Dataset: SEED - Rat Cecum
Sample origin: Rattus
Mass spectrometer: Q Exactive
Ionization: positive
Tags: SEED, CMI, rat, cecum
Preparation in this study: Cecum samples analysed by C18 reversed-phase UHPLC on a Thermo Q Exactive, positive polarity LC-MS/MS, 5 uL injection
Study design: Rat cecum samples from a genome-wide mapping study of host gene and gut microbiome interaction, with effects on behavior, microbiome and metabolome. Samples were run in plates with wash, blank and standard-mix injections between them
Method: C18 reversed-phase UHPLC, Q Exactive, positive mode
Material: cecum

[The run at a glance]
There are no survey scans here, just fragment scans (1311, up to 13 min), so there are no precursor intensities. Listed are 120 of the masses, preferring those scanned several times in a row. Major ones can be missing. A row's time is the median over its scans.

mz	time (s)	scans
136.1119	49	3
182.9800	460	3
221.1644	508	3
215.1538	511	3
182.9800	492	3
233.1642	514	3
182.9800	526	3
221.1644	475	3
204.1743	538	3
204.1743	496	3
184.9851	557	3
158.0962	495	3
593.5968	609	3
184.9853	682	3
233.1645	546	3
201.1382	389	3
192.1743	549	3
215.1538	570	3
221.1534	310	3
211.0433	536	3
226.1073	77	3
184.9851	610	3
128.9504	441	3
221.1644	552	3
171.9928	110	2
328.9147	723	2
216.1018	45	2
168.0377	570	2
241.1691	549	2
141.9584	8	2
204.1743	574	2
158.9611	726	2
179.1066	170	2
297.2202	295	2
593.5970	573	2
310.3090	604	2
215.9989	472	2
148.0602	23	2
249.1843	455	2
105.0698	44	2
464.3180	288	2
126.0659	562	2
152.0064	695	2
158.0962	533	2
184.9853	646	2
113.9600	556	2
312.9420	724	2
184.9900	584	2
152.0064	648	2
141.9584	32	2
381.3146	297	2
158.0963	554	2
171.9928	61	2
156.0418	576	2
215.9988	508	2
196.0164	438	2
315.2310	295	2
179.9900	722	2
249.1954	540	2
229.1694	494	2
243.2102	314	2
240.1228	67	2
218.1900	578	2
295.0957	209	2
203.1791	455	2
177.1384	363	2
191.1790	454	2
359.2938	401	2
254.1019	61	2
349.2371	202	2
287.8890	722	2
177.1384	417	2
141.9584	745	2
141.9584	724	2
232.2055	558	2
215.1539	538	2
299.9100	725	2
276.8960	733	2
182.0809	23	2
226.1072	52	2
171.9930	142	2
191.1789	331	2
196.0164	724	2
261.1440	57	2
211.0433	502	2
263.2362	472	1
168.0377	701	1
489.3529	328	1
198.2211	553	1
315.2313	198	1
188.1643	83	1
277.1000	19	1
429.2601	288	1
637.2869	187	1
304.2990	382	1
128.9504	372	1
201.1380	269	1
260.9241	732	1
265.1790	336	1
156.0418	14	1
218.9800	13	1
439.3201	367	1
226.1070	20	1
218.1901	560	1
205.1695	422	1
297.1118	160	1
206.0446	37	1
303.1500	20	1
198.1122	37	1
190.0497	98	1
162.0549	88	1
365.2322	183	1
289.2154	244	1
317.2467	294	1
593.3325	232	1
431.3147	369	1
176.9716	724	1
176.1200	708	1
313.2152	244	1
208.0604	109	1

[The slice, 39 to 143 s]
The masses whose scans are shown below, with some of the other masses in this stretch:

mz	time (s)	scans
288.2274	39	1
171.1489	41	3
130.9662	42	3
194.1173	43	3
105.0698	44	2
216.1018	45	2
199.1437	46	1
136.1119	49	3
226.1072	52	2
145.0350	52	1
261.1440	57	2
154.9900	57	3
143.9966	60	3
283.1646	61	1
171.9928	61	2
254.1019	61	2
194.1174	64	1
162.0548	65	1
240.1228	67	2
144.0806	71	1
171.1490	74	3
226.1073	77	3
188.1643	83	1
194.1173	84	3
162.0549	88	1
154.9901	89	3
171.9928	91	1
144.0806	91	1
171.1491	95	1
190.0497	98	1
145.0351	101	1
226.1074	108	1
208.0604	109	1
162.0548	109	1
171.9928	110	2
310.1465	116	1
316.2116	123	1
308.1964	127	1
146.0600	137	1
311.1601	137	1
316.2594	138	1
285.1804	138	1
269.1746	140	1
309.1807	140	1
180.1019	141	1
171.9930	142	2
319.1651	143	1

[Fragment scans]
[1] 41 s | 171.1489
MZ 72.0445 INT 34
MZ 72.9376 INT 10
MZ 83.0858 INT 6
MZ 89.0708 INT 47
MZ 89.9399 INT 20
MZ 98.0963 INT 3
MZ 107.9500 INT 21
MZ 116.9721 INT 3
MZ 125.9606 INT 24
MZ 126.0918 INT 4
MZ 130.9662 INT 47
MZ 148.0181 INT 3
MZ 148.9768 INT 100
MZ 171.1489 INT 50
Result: Best ion formula, uncertain: C9H19N2O+. Some main peaks are unassigned, so the spectrum may be mixed.

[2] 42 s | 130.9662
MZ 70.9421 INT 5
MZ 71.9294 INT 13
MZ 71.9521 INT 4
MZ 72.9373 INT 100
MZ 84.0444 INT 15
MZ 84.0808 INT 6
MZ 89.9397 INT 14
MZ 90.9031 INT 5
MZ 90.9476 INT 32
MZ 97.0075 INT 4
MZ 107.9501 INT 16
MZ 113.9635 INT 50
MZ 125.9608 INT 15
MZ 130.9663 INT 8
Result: Reads as inorganic or metal-containing ion.

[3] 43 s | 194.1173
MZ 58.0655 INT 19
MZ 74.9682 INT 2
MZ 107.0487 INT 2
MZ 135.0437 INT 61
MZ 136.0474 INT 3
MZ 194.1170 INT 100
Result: Tentatively (4-carboxyphenyl)methyl-trimethylazanium, C[N+](C)(C)Cc1ccc(C(=O)O)cc1 (C11H16NO2, [M]+).
Ranked candidates for C11H16NO2 [M]+: (4-carboxyphenyl)methyl-trimethylazanium, C[N+](C)(C)Cc1ccc(C(=O)O)cc1 58%; (3-carboxyphenyl)methyl-trimethylazanium, C[N+](C)(C)Cc1cccc(C(=O)O)c1 6%; other 36%
Peak formulas, by exact mass: 194.1170 precursor; 135.0437 C8H7O2+ (loss of C3H9N); 58.0655 C3H8N+ (loss of C8H8O2)

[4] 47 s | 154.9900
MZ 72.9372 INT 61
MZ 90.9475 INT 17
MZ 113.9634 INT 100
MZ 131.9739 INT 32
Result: Reads as inorganic or metal-containing ion.

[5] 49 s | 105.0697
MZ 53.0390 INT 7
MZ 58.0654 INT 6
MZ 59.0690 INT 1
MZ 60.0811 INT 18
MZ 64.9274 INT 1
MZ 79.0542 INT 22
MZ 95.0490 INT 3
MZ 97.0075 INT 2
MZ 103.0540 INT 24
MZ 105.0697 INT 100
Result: Ion formula C8H9+; adduct and structure open.

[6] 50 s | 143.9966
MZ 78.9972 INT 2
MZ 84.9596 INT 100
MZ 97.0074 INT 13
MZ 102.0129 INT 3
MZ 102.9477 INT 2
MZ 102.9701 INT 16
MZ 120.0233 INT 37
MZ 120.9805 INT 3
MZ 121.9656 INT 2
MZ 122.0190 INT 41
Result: Reads as inorganic or metal-containing ion. A better scan would help confirm this.

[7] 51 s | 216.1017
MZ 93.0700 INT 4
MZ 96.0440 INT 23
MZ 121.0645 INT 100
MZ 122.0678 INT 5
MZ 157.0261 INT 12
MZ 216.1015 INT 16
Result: Likely formula C13H13NO2 ([M+H]+, ion C13H14NO2+).
Peak formulas, by exact mass: 216.1015 precursor; 121.0645 C8H9O+ (loss of C5H5NO); 96.0440 C5H6NO+ (loss of C8H8O)

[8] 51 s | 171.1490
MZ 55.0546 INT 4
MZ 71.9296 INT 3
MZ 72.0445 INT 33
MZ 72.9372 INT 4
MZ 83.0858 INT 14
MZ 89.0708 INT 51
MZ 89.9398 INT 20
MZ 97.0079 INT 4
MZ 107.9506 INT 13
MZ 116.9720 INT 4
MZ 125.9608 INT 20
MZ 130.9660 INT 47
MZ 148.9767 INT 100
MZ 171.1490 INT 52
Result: Best ion formula, uncertain: C9H19N2O+. Some main peaks are unassigned, so the spectrum may be mixed.

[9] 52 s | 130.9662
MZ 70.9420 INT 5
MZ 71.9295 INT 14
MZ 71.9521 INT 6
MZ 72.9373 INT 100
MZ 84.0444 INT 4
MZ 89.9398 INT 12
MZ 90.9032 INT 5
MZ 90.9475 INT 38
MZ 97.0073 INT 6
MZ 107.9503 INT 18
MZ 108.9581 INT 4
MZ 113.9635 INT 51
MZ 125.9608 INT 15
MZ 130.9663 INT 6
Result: Reads as inorganic or metal-containing ion.

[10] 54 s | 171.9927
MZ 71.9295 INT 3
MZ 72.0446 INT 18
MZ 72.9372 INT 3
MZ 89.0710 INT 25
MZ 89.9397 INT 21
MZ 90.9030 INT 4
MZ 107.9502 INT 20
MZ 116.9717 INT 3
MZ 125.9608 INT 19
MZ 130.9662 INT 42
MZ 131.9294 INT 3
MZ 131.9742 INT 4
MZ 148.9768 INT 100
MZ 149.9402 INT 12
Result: Reads as inorganic or metal-containing ion.

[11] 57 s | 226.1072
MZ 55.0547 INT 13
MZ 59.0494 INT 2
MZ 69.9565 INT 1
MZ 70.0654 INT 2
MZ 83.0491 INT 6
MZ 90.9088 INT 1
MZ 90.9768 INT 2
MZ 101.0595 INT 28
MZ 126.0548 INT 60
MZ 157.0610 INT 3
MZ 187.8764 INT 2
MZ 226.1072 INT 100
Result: Best ion formula, uncertain: C11H16NO4+.
Ranked candidates for C11H15NO4 [M+H]+: 5-(3-hydroxy-2-methyl-4-oxo-1-pyridinyl)pentanoic acid, Cc1c(O)c(=O)ccn1CCCCC(=O)O 35%; other 65%
Peak formulas, by exact mass: 226.1072 precursor; 126.0548 C6H8NO2+ (loss of C5H8O2); 101.0595 C5H9O2+ (loss of C6H7NO2); 83.0491 C5H7O+ (loss of C6H9NO3); 55.0547 C4H7+ (loss of C7H9NO4)

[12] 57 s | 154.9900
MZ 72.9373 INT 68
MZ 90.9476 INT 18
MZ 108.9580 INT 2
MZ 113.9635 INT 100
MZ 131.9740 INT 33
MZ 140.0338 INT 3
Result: Reads as inorganic or metal-containing ion.

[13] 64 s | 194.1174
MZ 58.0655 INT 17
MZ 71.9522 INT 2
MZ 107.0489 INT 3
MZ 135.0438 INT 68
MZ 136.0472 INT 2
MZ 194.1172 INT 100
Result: Tentatively (4-carboxyphenyl)methyl-trimethylazanium, C[N+](C)(C)Cc1ccc(C(=O)O)cc1 (C11H16NO2, [M]+).
Ranked candidates for C11H16NO2 [M]+: (4-carboxyphenyl)methyl-trimethylazanium, C[N+](C)(C)Cc1ccc(C(=O)O)cc1 58%; (3-carboxyphenyl)methyl-trimethylazanium, C[N+](C)(C)Cc1cccc(C(=O)O)c1 6%; other 36%
Peak formulas, by exact mass: 194.1172 precursor; 135.0438 C8H7O2+ (loss of C3H9N); 58.0655 C3H8N+ (loss of C8H8O2)

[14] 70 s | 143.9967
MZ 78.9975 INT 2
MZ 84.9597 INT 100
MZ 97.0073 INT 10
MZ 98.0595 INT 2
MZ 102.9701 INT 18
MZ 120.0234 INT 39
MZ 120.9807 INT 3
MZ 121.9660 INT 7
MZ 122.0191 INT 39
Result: Reads as inorganic or metal-containing ion. A better scan would help confirm this.

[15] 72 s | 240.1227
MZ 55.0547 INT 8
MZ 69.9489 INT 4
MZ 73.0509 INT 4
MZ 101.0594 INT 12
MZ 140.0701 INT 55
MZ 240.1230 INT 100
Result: Likely formula C12H17NO4 ([M+H]+, ion C12H18NO4+). A better scan would help confirm this.
Peak formulas, by exact mass: 240.1230 precursor; 140.0701 C7H10NO2+ (loss of C5H8O2); 101.0594 C5H9O2+ (loss of C7H9NO2); 55.0547 C4H7+ (loss of C8H11NO4)

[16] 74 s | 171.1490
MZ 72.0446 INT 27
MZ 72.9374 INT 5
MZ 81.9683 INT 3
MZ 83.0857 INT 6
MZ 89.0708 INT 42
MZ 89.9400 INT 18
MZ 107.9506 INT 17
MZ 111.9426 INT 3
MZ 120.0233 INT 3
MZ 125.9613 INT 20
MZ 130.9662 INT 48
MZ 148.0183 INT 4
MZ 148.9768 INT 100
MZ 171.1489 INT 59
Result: Best ion formula, uncertain: C9H19N2O+. Some main peaks are unassigned, so the spectrum may be mixed.

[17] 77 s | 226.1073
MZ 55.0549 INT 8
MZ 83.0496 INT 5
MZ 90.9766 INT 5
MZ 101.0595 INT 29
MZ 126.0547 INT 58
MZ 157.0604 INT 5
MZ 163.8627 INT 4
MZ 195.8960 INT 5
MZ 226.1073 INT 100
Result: Best ion formula, uncertain: C11H16NO4+.
Ranked candidates for C11H15NO4 [M+H]+: 5-(3-hydroxy-2-methyl-4-oxo-1-pyridinyl)pentanoic acid, Cc1c(O)c(=O)ccn1CCCCC(=O)O 35%; other 65%
Peak formulas, by exact mass: 226.1073 precursor; 126.0547 C6H8NO2+ (loss of C5H8O2); 101.0595 C5H9O2+ (loss of C6H7NO2); 83.0496 C5H7O+ (loss of C6H9NO3); 55.0549 C4H7+ (loss of C7H9NO4)

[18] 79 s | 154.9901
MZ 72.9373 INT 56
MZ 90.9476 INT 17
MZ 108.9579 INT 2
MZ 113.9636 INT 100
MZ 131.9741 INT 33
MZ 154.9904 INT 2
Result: Reads as inorganic or metal-containing ion.

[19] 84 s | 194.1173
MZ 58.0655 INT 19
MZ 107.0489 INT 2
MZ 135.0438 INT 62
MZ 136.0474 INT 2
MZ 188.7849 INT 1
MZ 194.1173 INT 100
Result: Tentatively (4-carboxyphenyl)methyl-trimethylazanium, C[N+](C)(C)Cc1ccc(C(=O)O)cc1 (C11H16NO2, [M]+).
Ranked candidates for C11H16NO2 [M]+: (4-carboxyphenyl)methyl-trimethylazanium, C[N+](C)(C)Cc1ccc(C(=O)O)cc1 58%; (3-carboxyphenyl)methyl-trimethylazanium, C[N+](C)(C)Cc1cccc(C(=O)O)c1 6%; other 36%
Peak formulas, by exact mass: 194.1173 precursor; 135.0438 C8H7O2+ (loss of C3H9N); 58.0655 C3H8N+ (loss of C8H8O2)

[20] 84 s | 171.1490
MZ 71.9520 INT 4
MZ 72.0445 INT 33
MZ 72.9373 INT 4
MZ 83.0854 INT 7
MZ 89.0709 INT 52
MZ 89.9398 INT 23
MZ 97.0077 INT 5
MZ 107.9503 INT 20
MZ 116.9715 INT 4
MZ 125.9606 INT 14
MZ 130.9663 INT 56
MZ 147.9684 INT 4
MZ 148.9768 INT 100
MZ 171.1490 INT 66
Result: Best ion formula, uncertain: C9H19N2O+. Some main peaks are unassigned, so the spectrum may be mixed.

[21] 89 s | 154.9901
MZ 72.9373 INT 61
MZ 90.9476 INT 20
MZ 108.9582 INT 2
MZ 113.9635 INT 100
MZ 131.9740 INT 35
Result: Reads as inorganic or metal-containing ion.

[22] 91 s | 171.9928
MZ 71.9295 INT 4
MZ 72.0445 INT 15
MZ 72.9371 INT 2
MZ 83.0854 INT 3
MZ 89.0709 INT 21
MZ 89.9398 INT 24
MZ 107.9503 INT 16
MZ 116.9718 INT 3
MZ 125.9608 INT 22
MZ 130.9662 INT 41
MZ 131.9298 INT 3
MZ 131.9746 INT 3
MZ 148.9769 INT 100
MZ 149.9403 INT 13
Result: Reads as inorganic or metal-containing ion.

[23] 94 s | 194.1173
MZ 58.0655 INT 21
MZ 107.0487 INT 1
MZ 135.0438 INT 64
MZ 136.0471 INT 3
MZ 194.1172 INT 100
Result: Tentatively (4-carboxyphenyl)methyl-trimethylazanium, C[N+](C)(C)Cc1ccc(C(=O)O)cc1 (C11H16NO2, [M]+).
Ranked candidates for C11H16NO2 [M]+: (4-carboxyphenyl)methyl-trimethylazanium, C[N+](C)(C)Cc1ccc(C(=O)O)cc1 58%; (3-carboxyphenyl)methyl-trimethylazanium, C[N+](C)(C)Cc1cccc(C(=O)O)c1 6%; other 36%
Peak formulas, by exact mass: 194.1172 precursor; 135.0438 C8H7O2+ (loss of C3H9N); 58.0655 C3H8N+ (loss of C8H8O2)

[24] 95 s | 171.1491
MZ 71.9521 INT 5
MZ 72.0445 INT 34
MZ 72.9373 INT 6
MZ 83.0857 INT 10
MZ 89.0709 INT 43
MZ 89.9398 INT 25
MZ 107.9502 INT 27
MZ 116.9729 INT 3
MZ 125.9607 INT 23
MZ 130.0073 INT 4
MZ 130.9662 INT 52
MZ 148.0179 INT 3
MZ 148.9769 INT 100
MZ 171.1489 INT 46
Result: Best ion formula, uncertain: C9H19N2O+. Some main peaks are unassigned, so the spectrum may be mixed.

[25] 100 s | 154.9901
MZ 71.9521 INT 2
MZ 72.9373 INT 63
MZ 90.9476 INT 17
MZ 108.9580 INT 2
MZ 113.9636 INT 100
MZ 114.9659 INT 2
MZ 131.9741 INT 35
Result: Reads as inorganic or metal-containing ion.

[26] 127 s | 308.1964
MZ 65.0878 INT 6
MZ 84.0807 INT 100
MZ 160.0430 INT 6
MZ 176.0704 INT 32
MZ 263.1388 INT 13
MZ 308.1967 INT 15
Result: Ion formula C16H26N3O3+; adduct and structure open.
Peak formulas, by exact mass: 308.1967 precursor; 263.1388 C14H19N2O3+ (loss of C2H7N); 176.0704 C10H10NO2+ (loss of C6H16N2O); 84.0807 C5H10N+

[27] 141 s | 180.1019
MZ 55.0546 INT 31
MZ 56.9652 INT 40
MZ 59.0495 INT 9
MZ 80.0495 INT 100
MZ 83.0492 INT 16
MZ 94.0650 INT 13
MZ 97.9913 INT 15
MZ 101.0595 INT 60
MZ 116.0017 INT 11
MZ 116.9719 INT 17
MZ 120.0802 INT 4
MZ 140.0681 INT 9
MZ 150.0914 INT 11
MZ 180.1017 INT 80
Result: Ion formula C10H14NO2+; adduct and structure open.
Ranked candidates for C10H14NO2 [M]+: carboxybutylpyridinium, O=C(O)CCCC[n+]1ccccc1 29%; other 71%
Peak formulas, by exact mass: 180.1017 precursor; 150.0914 C9H12NO+ (loss of CH2O); 120.0802 C8H10N+ (loss of C2H4O2); 101.0595 C5H9O2+ (loss of C5H5N); 94.0650 C6H8N+ (loss of C4H6O2); 83.0492 C5H7O+ (loss of C5H7NO); 80.0495 C5H6N+ (loss of C5H8O2); 59.0495 C3H7O+ (loss of C7H7NO); 55.0546 C4H7+ (loss of C6H7NO2)

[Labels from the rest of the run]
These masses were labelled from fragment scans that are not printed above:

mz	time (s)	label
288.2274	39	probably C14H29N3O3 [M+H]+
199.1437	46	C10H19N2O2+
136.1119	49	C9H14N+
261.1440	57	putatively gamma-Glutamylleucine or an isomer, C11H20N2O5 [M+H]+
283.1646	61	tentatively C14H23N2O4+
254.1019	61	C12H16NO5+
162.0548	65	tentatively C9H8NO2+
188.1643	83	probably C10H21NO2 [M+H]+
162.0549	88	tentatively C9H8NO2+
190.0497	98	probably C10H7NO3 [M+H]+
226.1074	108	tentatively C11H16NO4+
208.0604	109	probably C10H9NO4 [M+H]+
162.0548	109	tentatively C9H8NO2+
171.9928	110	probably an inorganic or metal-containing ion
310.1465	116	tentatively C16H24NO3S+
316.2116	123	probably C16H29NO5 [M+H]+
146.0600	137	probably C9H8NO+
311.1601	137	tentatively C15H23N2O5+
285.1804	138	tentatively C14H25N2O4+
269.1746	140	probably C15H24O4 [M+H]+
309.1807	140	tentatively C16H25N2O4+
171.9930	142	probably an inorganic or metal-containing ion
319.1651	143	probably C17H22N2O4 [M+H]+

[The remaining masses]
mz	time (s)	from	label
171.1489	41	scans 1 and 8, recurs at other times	tentatively C9H19N2O+ (the spectrum may be mixed) (perhaps background, or a peak's tail)
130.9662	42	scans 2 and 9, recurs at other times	probably an inorganic or metal-containing ion (perhaps background, or a peak's tail)
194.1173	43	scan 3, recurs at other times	tentatively (4-carboxyphenyl)methyl-trimethylazanium, C11H16NO2 [M]+, usually a lab contaminant (perhaps background, or a peak's tail)
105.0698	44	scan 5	probably C8H9+
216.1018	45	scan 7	probably C13H13NO2 [M+H]+
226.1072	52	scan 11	tentatively C11H16NO4+
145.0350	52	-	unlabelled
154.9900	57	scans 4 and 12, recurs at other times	probably an inorganic or metal-containing ion (perhaps background, or a peak's tail)
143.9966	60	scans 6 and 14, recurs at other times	probably an inorganic or metal-containing ion (perhaps background, or a peak's tail)
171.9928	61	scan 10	probably an inorganic or metal-containing ion
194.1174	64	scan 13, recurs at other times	tentatively (4-carboxyphenyl)methyl-trimethylazanium, C11H16NO2 [M]+, usually a lab contaminant (perhaps background, or a peak's tail)
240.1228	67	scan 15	probably C12H17NO4 [M+H]+
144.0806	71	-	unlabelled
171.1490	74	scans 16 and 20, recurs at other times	tentatively C9H19N2O+ (the spectrum may be mixed) (perhaps background, or a peak's tail)
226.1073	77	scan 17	tentatively C11H16NO4+
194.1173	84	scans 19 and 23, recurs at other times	tentatively (4-carboxyphenyl)methyl-trimethylazanium, C11H16NO2 [M]+, usually a lab contaminant (perhaps background, or a peak's tail)
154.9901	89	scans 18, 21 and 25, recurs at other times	probably an inorganic or metal-containing ion (perhaps background, or a peak's tail)
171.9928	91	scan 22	probably an inorganic or metal-containing ion
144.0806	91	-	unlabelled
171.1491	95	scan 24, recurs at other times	tentatively C9H19N2O+ (the spectrum may be mixed) (perhaps background, or a peak's tail)
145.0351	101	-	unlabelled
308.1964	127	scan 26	C16H26N3O3+
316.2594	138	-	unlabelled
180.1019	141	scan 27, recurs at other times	C10H14NO2+ (perhaps background, or a peak's tail)